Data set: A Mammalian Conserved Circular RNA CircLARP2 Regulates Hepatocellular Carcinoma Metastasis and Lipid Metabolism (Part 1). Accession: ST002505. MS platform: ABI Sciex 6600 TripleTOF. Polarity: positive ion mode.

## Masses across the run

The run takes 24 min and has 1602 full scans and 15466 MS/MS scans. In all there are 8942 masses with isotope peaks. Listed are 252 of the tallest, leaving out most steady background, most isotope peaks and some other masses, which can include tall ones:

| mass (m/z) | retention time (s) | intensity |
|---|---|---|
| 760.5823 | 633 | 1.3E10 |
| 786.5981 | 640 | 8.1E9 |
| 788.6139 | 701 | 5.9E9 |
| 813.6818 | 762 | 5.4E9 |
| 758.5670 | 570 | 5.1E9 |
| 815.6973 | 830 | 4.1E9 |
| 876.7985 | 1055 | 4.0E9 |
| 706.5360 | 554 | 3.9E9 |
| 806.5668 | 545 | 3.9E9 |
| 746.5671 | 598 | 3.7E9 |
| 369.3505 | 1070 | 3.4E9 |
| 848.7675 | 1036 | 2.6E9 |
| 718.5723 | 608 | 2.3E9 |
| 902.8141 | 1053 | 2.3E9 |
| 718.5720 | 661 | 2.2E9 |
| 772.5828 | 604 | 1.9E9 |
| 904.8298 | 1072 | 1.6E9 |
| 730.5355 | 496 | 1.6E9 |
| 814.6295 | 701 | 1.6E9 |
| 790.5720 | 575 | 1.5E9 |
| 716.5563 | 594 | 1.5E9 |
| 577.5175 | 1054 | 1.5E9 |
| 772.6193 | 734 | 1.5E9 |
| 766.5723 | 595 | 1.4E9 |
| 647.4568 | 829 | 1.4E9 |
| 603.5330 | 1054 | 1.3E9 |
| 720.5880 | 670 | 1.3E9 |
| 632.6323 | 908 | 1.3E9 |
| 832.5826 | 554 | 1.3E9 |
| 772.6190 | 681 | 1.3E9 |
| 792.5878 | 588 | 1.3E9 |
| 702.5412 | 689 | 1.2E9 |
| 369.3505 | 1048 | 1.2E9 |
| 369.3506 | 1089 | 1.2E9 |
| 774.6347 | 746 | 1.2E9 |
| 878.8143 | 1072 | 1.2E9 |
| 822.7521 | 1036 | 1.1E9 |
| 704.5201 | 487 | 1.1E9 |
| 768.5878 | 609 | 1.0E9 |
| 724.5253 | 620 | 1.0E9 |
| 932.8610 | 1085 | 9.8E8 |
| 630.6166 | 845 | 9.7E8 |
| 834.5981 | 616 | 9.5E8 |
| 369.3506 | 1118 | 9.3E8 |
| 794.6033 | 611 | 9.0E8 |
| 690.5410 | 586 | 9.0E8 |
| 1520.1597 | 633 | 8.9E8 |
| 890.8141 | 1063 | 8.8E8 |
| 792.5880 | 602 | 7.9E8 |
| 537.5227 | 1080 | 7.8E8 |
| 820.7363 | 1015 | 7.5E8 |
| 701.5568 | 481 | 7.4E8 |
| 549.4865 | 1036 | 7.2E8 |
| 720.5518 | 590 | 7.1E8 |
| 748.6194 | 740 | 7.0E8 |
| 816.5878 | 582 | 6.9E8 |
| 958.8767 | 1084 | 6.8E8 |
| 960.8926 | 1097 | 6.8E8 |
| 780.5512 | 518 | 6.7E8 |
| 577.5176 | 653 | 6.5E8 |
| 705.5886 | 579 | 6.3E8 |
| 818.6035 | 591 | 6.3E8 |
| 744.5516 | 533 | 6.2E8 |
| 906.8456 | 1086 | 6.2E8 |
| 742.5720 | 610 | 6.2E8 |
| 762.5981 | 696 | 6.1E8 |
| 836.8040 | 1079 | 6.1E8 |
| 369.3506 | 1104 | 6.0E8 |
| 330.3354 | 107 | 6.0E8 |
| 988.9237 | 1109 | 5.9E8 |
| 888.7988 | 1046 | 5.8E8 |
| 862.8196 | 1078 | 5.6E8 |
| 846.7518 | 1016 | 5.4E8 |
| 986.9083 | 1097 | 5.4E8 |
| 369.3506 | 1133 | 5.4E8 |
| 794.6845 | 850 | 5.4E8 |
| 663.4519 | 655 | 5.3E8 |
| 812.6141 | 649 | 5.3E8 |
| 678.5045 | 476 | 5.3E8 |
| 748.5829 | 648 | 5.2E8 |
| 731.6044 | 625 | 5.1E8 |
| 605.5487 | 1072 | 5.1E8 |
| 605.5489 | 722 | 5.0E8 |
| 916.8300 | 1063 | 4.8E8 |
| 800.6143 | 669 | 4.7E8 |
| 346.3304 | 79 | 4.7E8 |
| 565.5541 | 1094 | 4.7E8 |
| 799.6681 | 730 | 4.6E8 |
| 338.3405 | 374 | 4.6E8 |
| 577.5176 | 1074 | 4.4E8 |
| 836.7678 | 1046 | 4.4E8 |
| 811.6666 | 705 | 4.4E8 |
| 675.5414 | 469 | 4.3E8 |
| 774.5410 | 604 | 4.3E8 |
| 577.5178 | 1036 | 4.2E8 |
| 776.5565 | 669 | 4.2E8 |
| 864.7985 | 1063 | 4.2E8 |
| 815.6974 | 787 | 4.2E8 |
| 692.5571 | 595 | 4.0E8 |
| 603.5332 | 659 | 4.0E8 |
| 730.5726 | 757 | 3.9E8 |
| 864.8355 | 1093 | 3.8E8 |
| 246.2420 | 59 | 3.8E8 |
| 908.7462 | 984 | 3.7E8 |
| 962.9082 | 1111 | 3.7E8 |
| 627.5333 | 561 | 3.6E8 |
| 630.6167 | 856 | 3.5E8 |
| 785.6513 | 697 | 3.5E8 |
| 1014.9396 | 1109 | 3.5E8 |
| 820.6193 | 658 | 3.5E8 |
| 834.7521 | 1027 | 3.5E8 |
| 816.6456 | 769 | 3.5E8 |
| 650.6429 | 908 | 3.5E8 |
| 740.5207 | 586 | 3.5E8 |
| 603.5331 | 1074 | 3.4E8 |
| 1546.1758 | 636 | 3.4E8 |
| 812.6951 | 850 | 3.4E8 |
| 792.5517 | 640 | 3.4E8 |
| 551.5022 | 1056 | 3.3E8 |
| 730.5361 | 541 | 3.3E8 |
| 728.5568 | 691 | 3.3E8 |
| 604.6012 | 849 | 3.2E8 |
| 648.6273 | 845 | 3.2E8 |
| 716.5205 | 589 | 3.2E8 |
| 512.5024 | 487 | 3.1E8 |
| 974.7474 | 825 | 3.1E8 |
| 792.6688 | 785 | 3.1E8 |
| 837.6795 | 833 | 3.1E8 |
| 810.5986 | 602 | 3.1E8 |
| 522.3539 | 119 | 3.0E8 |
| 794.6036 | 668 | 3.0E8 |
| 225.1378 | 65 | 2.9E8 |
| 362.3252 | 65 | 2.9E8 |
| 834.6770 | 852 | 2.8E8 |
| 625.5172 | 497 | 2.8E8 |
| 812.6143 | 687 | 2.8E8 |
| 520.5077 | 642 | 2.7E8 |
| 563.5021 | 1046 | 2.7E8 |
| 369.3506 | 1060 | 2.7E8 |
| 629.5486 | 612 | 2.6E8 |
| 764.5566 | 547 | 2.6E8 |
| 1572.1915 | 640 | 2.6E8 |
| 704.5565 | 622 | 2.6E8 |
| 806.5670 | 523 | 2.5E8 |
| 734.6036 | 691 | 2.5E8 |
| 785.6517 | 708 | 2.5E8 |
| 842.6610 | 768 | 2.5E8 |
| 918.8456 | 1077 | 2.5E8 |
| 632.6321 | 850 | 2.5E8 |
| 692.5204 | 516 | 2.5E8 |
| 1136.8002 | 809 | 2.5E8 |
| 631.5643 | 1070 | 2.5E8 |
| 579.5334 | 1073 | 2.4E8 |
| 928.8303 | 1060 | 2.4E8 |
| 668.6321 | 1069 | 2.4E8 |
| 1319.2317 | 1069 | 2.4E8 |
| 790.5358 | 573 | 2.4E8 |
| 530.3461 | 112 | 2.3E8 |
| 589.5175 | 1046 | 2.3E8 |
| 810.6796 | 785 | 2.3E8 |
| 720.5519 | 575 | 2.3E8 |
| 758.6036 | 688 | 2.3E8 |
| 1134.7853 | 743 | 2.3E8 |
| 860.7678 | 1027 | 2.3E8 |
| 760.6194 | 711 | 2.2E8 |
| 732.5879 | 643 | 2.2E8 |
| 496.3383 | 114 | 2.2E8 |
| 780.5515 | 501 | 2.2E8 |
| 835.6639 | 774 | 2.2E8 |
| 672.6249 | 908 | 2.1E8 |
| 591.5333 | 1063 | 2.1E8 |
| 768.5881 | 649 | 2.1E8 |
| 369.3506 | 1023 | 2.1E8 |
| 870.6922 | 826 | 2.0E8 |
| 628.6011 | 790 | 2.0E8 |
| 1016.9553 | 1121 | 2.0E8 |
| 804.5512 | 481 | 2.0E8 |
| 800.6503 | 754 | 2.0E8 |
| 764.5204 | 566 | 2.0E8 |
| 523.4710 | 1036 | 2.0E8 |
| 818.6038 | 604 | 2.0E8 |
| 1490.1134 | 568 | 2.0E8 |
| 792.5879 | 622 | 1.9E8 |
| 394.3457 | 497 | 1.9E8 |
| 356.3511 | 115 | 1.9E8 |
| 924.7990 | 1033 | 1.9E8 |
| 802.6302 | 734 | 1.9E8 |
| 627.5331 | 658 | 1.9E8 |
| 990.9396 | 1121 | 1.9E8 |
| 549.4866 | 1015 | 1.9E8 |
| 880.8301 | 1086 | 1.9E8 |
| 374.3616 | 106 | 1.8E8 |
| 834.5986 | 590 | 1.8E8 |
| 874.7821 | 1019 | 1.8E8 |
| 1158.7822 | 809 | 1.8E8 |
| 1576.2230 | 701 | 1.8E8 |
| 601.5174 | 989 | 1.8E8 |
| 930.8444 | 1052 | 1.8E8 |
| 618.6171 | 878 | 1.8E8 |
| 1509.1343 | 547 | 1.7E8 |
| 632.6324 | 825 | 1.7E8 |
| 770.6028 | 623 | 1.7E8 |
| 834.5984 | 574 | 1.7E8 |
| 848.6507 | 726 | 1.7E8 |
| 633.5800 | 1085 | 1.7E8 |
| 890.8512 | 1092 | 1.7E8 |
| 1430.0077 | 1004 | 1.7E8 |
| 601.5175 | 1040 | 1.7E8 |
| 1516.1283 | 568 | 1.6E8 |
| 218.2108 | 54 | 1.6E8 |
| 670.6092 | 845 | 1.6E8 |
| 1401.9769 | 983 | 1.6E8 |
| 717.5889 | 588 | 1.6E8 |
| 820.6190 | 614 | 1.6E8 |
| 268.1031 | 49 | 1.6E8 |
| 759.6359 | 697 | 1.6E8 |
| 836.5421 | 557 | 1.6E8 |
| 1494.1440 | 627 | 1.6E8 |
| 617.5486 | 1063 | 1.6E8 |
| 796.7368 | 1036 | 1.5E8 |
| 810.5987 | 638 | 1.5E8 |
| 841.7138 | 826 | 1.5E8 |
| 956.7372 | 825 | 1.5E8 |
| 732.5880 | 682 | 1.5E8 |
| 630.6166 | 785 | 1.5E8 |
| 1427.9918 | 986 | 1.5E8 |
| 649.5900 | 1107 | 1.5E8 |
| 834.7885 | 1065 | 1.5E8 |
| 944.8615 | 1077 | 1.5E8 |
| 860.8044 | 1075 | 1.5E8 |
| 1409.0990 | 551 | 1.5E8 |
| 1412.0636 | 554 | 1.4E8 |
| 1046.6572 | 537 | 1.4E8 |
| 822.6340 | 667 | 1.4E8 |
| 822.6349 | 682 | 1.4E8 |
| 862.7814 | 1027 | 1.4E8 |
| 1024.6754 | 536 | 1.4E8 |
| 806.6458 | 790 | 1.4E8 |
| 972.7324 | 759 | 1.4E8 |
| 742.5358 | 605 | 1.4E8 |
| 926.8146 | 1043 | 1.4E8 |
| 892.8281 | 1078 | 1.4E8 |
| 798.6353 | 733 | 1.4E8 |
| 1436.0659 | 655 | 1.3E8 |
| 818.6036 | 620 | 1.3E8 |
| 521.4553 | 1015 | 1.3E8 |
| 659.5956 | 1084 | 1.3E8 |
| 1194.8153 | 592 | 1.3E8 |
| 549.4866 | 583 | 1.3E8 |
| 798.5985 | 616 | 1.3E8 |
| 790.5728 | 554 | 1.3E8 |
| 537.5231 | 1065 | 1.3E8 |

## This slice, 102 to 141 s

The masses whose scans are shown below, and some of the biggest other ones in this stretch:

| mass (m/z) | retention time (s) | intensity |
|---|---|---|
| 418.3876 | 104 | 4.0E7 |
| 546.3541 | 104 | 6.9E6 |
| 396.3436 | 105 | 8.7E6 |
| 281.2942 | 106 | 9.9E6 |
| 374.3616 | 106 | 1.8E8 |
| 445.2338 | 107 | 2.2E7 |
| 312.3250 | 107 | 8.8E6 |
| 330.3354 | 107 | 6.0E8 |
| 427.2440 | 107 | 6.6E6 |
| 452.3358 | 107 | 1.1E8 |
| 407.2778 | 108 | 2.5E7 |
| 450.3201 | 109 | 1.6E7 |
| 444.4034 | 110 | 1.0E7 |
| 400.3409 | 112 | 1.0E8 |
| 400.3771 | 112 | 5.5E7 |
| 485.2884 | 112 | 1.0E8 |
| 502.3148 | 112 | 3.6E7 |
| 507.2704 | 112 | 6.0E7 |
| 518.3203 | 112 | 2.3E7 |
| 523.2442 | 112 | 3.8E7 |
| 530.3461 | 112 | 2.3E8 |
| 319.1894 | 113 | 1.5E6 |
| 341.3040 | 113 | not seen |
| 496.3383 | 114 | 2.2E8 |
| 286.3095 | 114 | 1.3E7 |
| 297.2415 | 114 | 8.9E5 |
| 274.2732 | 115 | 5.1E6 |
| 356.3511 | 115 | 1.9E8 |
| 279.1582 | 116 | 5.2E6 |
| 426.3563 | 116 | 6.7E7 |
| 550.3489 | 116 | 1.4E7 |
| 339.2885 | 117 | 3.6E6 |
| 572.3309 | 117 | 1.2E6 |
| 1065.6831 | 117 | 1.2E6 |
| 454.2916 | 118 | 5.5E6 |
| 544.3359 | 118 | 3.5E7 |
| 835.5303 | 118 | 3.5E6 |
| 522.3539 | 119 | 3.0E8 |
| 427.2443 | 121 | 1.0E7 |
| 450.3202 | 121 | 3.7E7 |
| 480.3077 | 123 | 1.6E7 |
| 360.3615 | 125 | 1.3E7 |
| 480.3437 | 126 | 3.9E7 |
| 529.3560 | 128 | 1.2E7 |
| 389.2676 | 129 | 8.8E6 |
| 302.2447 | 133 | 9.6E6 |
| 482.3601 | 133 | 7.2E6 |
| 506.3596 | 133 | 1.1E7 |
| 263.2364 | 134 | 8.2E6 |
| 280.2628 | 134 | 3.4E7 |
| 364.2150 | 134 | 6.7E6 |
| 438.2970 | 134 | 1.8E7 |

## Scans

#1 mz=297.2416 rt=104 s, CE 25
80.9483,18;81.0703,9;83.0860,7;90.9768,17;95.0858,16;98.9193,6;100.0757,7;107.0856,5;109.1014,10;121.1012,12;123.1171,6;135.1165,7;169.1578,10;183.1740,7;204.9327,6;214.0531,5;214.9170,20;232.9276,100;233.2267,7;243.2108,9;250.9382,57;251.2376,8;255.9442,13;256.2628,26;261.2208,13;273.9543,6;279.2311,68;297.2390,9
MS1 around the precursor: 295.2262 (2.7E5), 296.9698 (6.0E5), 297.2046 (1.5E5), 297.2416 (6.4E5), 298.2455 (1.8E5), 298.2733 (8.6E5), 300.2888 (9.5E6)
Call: Precursor loses H2O to 279.2311. Assigned product ions: 279.2311 C18H31O2+, 261.2208 C18H29O+, 169.1578 C11H21O+, 121.1012 C9H13+, 109.1014 C8H13+, 95.0858 C7H11+. Ion formula C18H33O3+; adduct and structure open. Much of the strong signal is not assigned to this ion. The spectrum may be mixed.

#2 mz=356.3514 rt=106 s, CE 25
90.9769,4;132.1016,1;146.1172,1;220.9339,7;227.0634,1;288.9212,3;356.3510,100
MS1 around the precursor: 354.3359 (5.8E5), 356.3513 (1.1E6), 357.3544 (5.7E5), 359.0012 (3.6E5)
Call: Ion formula C22H46NO2+; adduct and structure open. Another ion of the same compound would help confirm this.

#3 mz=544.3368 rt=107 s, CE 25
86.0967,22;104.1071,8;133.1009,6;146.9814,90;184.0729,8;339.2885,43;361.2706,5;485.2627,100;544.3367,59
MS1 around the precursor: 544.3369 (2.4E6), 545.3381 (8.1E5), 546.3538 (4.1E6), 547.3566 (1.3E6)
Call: C26H52NNaO7P+; most likely C26H52NO7P as [M+Na]+. No structure assigned.

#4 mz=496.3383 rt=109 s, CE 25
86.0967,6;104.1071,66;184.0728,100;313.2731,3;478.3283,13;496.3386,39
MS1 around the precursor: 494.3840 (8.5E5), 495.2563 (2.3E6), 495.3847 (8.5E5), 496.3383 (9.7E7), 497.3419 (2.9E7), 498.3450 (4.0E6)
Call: Fragments: 184.0728 C5H15NO4P+, 104.1071 C5H14NO+. lysophosphatidylcholine; LPC 16:0; C24H50NO7P; [M+H]+. Branching and the place of the chain on the backbone are not determined.

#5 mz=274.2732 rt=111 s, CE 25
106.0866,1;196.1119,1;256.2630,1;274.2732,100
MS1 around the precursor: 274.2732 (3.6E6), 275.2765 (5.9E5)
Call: Peaks explained: 256.2630 C16H34NO+, 106.0866 C4H12NO2+. Ion formula C16H36NO2+; adduct and structure open.
Chance of each structure:
- Palmitic acid, CCCCCCCCCCCCCCCC(=O)O as [M+NH4]+ (0.11)
- Lauryldiethanolamine, CCCCCCCCCCCCN(CCO)CCO as [M+H]+ (0.05)
- other (0.84)

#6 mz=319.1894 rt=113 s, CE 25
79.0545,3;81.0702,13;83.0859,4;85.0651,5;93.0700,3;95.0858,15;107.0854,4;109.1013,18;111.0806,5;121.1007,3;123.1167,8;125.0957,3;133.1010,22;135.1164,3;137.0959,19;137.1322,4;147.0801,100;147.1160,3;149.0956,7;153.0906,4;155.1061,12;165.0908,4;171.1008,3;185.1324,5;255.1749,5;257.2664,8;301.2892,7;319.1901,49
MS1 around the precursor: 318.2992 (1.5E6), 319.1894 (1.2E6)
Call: Ion formula C19H27O4+; adduct and structure open.

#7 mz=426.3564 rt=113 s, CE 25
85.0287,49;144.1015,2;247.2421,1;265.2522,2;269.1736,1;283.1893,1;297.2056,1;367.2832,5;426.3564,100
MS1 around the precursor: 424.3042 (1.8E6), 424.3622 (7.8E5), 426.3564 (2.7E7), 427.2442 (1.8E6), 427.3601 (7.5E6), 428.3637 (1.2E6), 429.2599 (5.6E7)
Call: Lipid CAR 18:1 (C25H47NO4, [M+H]+), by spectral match.

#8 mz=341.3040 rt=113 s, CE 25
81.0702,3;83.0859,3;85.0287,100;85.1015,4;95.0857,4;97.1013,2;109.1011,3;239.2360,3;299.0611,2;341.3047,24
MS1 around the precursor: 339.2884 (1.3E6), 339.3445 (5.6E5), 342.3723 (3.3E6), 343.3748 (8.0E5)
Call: Assigned product ions: 85.1015 C6H13+, 85.0287 C4H5O2+. Ion formula C21H41O3+; adduct and structure open.

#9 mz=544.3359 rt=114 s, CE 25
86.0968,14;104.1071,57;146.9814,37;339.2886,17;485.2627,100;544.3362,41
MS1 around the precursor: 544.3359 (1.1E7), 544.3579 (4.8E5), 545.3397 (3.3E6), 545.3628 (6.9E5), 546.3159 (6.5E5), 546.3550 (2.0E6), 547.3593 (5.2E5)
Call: Assigned ions: 485.2627 C23H43NaO7P+, 104.1071 C5H14NO+. [M+Na]+ of LPC 18:1, C26H52NO7P; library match, given at the level the spectrum supports. Double-bond position and branching are not determined.

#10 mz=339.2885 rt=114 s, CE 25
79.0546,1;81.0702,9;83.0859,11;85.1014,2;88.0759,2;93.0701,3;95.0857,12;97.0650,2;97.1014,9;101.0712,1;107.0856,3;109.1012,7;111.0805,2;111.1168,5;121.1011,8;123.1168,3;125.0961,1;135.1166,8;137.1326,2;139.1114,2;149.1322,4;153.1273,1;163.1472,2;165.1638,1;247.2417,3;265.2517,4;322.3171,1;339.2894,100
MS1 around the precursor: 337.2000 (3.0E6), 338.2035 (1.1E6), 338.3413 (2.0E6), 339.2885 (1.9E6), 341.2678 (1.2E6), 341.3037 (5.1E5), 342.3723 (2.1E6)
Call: Ion formula C21H39O3+; adduct and structure open. Likely class: Glycerolipids.

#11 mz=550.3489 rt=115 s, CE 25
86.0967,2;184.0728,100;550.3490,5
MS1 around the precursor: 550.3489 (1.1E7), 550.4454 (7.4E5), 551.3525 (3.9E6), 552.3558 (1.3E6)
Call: Ion formula C27H53NO8P+; adduct and structure open.

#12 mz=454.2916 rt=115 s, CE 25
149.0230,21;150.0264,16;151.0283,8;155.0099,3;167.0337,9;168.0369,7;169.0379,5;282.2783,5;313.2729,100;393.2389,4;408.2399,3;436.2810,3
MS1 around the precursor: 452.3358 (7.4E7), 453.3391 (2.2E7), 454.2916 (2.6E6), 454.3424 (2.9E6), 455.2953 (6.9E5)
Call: [M+H]+ of C21H44NO7P. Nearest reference: LPE 16:0; the fit is partial.

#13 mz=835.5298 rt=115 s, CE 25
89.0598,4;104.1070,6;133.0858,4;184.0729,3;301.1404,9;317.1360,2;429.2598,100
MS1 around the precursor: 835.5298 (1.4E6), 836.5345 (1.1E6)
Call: Best ion formula, uncertain: C48H76NaO10+.

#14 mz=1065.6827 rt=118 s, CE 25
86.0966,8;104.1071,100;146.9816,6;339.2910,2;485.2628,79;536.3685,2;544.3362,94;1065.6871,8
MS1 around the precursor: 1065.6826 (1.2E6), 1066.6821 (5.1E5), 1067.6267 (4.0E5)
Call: Comes out with scan 9, and together they fit one molecule, C26H52NO7P, as [M+Na]+ there and [2M+Na]+ here. That would make the ion C52H104N2NaO14P2+.

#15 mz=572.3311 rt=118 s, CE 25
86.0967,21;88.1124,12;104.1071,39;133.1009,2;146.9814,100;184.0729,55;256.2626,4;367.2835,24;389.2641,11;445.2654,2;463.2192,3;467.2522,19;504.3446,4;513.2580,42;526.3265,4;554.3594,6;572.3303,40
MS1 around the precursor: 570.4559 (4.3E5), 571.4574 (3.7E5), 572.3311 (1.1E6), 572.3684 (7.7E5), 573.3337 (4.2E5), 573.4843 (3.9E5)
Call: Peaks explained: 513.2580 C24H43NaO8P+, 146.9814 C2H5NaO4P+. C27H52NNaO8P+; most likely C27H52NO8P as [M+Na]+. No structure assigned. Likely class: Glycerophospholipids.
Chance of each structure for C27H52NO8P [M+Na]+:
- CCCCCCCCC=CCCCCCCCC(=O)OCC(COP(=O)([O-])OCC[N+](C)(C)C)OC=O (0.10)
- other (0.90)

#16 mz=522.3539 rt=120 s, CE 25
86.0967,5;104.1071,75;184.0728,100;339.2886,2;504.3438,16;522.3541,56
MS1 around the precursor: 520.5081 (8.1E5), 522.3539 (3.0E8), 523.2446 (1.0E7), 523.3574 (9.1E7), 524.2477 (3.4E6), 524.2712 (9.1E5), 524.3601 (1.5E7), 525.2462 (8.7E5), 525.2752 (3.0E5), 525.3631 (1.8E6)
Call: Appears at about the same time as scan 9, and together they fit one molecule, C26H52NO7P, as [M+Na]+ there and [M+H]+ here. Assigned ions: 504.3438 C26H51NO6P+, 184.0728 C5H15NO4P+, 104.1071 C5H14NO+, 86.0967 C5H12N+. Level 3: LPC 18:1 | C26H52NO7P | [M+H]+.

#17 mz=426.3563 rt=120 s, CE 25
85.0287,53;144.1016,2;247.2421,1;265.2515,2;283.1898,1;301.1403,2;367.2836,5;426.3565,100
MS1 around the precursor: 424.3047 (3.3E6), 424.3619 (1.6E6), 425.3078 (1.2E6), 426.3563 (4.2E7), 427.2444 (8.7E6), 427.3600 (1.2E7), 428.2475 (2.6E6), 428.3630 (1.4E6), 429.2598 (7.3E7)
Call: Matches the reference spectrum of CAR 18:1: C25H47NO4, ion [M+H]+.

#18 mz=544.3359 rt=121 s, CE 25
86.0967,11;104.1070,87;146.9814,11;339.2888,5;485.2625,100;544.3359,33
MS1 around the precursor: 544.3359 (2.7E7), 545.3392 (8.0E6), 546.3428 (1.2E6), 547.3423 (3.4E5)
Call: Lipid LPC 18:1 (C26H52NO7P, [M+Na]+), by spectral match.

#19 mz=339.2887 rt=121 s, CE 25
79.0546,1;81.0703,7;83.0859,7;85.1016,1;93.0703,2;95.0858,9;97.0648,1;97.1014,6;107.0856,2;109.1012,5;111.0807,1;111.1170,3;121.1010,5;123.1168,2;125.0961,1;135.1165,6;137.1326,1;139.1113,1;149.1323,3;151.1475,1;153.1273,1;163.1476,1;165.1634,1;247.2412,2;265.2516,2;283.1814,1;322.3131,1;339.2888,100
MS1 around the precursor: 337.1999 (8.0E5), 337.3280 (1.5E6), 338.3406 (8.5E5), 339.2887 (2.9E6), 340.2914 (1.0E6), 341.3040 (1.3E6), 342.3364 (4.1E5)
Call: Assigned ions: 97.1014 C7H13+, 95.0858 C7H11+, 83.0859 C6H11+, 81.0703 C6H9+. Ion formula C21H39O3+; adduct and structure open.

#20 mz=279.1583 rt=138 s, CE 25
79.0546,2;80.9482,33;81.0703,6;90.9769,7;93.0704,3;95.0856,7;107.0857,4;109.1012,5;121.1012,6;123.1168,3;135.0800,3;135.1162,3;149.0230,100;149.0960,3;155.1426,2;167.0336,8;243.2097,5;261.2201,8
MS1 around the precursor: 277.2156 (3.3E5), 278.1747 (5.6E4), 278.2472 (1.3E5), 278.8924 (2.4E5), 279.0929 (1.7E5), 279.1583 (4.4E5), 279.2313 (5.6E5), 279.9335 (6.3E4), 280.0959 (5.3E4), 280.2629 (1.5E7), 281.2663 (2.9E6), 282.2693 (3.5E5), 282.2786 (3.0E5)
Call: C16H23O4+; most likely C16H22O4 as [M+H]+. No structure assigned. Likely class: Benzene and substituted derivatives. The spectrum may be mixed.

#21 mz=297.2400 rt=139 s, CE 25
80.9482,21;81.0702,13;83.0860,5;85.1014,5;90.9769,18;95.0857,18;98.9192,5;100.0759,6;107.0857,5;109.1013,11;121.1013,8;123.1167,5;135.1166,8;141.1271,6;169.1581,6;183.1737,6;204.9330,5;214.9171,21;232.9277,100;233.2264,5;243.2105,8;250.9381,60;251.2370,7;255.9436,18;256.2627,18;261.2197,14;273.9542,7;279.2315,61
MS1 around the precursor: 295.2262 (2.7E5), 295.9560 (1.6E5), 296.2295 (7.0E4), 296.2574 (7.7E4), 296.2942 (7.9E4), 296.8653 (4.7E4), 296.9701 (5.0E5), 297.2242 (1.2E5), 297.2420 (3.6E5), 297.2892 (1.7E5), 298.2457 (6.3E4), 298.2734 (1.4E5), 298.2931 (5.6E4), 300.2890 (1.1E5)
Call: Precursor loses H2O to 279.2315. Fragments with one fitting formula: 95.0857 C7H11+, 83.0860 C6H11+, 81.0702 C6H9+. The spectrum may be mixed.

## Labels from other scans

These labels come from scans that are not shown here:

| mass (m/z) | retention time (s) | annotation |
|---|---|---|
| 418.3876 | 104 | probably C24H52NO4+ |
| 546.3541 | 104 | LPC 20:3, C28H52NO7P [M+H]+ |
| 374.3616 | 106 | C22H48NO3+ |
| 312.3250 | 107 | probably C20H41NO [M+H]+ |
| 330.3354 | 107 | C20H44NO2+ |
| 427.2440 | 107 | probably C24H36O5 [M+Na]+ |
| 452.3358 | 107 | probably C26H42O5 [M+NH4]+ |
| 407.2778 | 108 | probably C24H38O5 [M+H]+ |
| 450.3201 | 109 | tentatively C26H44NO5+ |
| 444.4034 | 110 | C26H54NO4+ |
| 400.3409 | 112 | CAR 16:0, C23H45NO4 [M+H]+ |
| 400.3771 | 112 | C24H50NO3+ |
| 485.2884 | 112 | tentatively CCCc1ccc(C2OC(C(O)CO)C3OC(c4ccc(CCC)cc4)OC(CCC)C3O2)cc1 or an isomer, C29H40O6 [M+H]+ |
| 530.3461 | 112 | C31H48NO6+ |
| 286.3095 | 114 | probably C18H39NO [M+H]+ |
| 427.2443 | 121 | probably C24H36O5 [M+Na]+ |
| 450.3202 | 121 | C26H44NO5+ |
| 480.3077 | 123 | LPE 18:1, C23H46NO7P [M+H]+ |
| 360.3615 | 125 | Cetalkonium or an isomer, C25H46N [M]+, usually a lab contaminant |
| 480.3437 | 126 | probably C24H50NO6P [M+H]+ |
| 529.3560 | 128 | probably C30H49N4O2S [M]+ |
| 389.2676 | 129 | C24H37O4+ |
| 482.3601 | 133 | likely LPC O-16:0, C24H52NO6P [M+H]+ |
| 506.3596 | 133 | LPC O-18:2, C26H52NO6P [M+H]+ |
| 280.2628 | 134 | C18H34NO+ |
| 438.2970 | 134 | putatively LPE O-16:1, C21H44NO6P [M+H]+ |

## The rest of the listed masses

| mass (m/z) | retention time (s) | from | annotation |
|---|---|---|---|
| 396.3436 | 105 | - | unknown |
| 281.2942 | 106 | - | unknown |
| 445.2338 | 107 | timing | probably [M+K]+ of the molecule that gives 407.2778 (C24H38O5) |
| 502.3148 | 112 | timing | probably [M+NH4]+ of the molecule that gives 485.2884 (C29H40O6) |
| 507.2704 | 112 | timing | probably [M+Na]+ of the molecule that gives 485.2884 (C29H40O6) |
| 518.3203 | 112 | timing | probably [M+Na]+ of the molecule that gives 496.3383 (LPC 16:0) |
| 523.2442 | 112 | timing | probably [M+K]+ of the molecule that gives 485.2884 (C29H40O6) |
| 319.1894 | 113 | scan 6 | C19H27O4+ |
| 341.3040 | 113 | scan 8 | C21H41O3+ (not in the survey scan, so doubtful) |
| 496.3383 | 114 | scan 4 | LPC 16:0, C24H50NO7P [M+H]+ |
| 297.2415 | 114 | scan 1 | probably C18H33O3+ (the spectrum may be mixed) |
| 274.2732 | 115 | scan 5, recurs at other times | C16H36NO2+ (perhaps background, or a peak's tail) |
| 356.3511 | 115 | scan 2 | probably C22H46NO2+ |
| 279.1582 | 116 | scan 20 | probably C16H22O4 [M+H]+ (the spectrum may be mixed) |
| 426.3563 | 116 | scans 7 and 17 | putatively CAR 18:1, C25H47NO4 [M+H]+ |
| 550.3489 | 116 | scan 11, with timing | probably [M+H]+ of the molecule that gives 572.3309 (C27H52NO8P) |
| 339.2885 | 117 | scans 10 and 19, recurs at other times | C21H39O3+ (perhaps background, or a peak's tail) |
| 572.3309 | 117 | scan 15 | probably C27H52NO8P [M+Na]+ |
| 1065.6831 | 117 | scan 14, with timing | probably [2M+Na]+ of the molecule that gives 522.3539 (LPC 18:1) |
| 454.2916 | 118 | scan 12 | tentatively LPE 16:0 or an isomer, C21H44NO7P [M+H]+ |
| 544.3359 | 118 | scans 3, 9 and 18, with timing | probably [M+Na]+ of the molecule that gives 522.3539 (LPC 18:1) |
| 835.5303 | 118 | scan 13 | tentatively C48H76NaO10+ |
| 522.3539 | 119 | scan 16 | LPC 18:1, C26H52NO7P [M+H]+ |
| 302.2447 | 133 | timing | probably [M+Na]+ of the molecule that gives 280.2628 (C18H33NO) |
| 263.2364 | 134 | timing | probably [M+H-NH3]+ of the molecule that gives 280.2628 (C18H33NO) |
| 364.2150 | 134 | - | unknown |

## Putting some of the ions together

- At 108 s, 2 masses probably come from one molecule, C24H38O5: 407.2778 [M+H]+ and 445.2338 [M+K]+.
- At 112 s, 4 masses probably come from one molecule, tentatively CCCc1ccc(C2OC(C(O)CO)C3OC(c4ccc(CCC)cc4)OC(CCC)C3O2)cc1 or an isomer (C29H40O6): 485.2884 [M+H]+, 507.2704 [M+Na]+, 502.3148 [M+NH4]+ and 523.2442 [M+K]+.
- At 114 s, 2 masses probably come from one molecule, LPC 16:0 (C24H50NO7P): 496.3383 [M+H]+ and 518.3203 [M+Na]+.
- At 117 s, 2 masses probably come from one molecule, C27H52NO8P: 572.3309 [M+Na]+ and 550.3489 [M+H]+.
- At 119 s, 3 masses probably come from one molecule, LPC 18:1 (C26H52NO7P): 522.3539 [M+H]+, 544.3359 [M+Na]+ and 1065.6831 [2M+Na]+.
- At 134 s, 3 masses probably come from one molecule, C18H33NO: 280.2628 [M+H]+, 302.2447 [M+Na]+ and 263.2364 [M+H-NH3]+.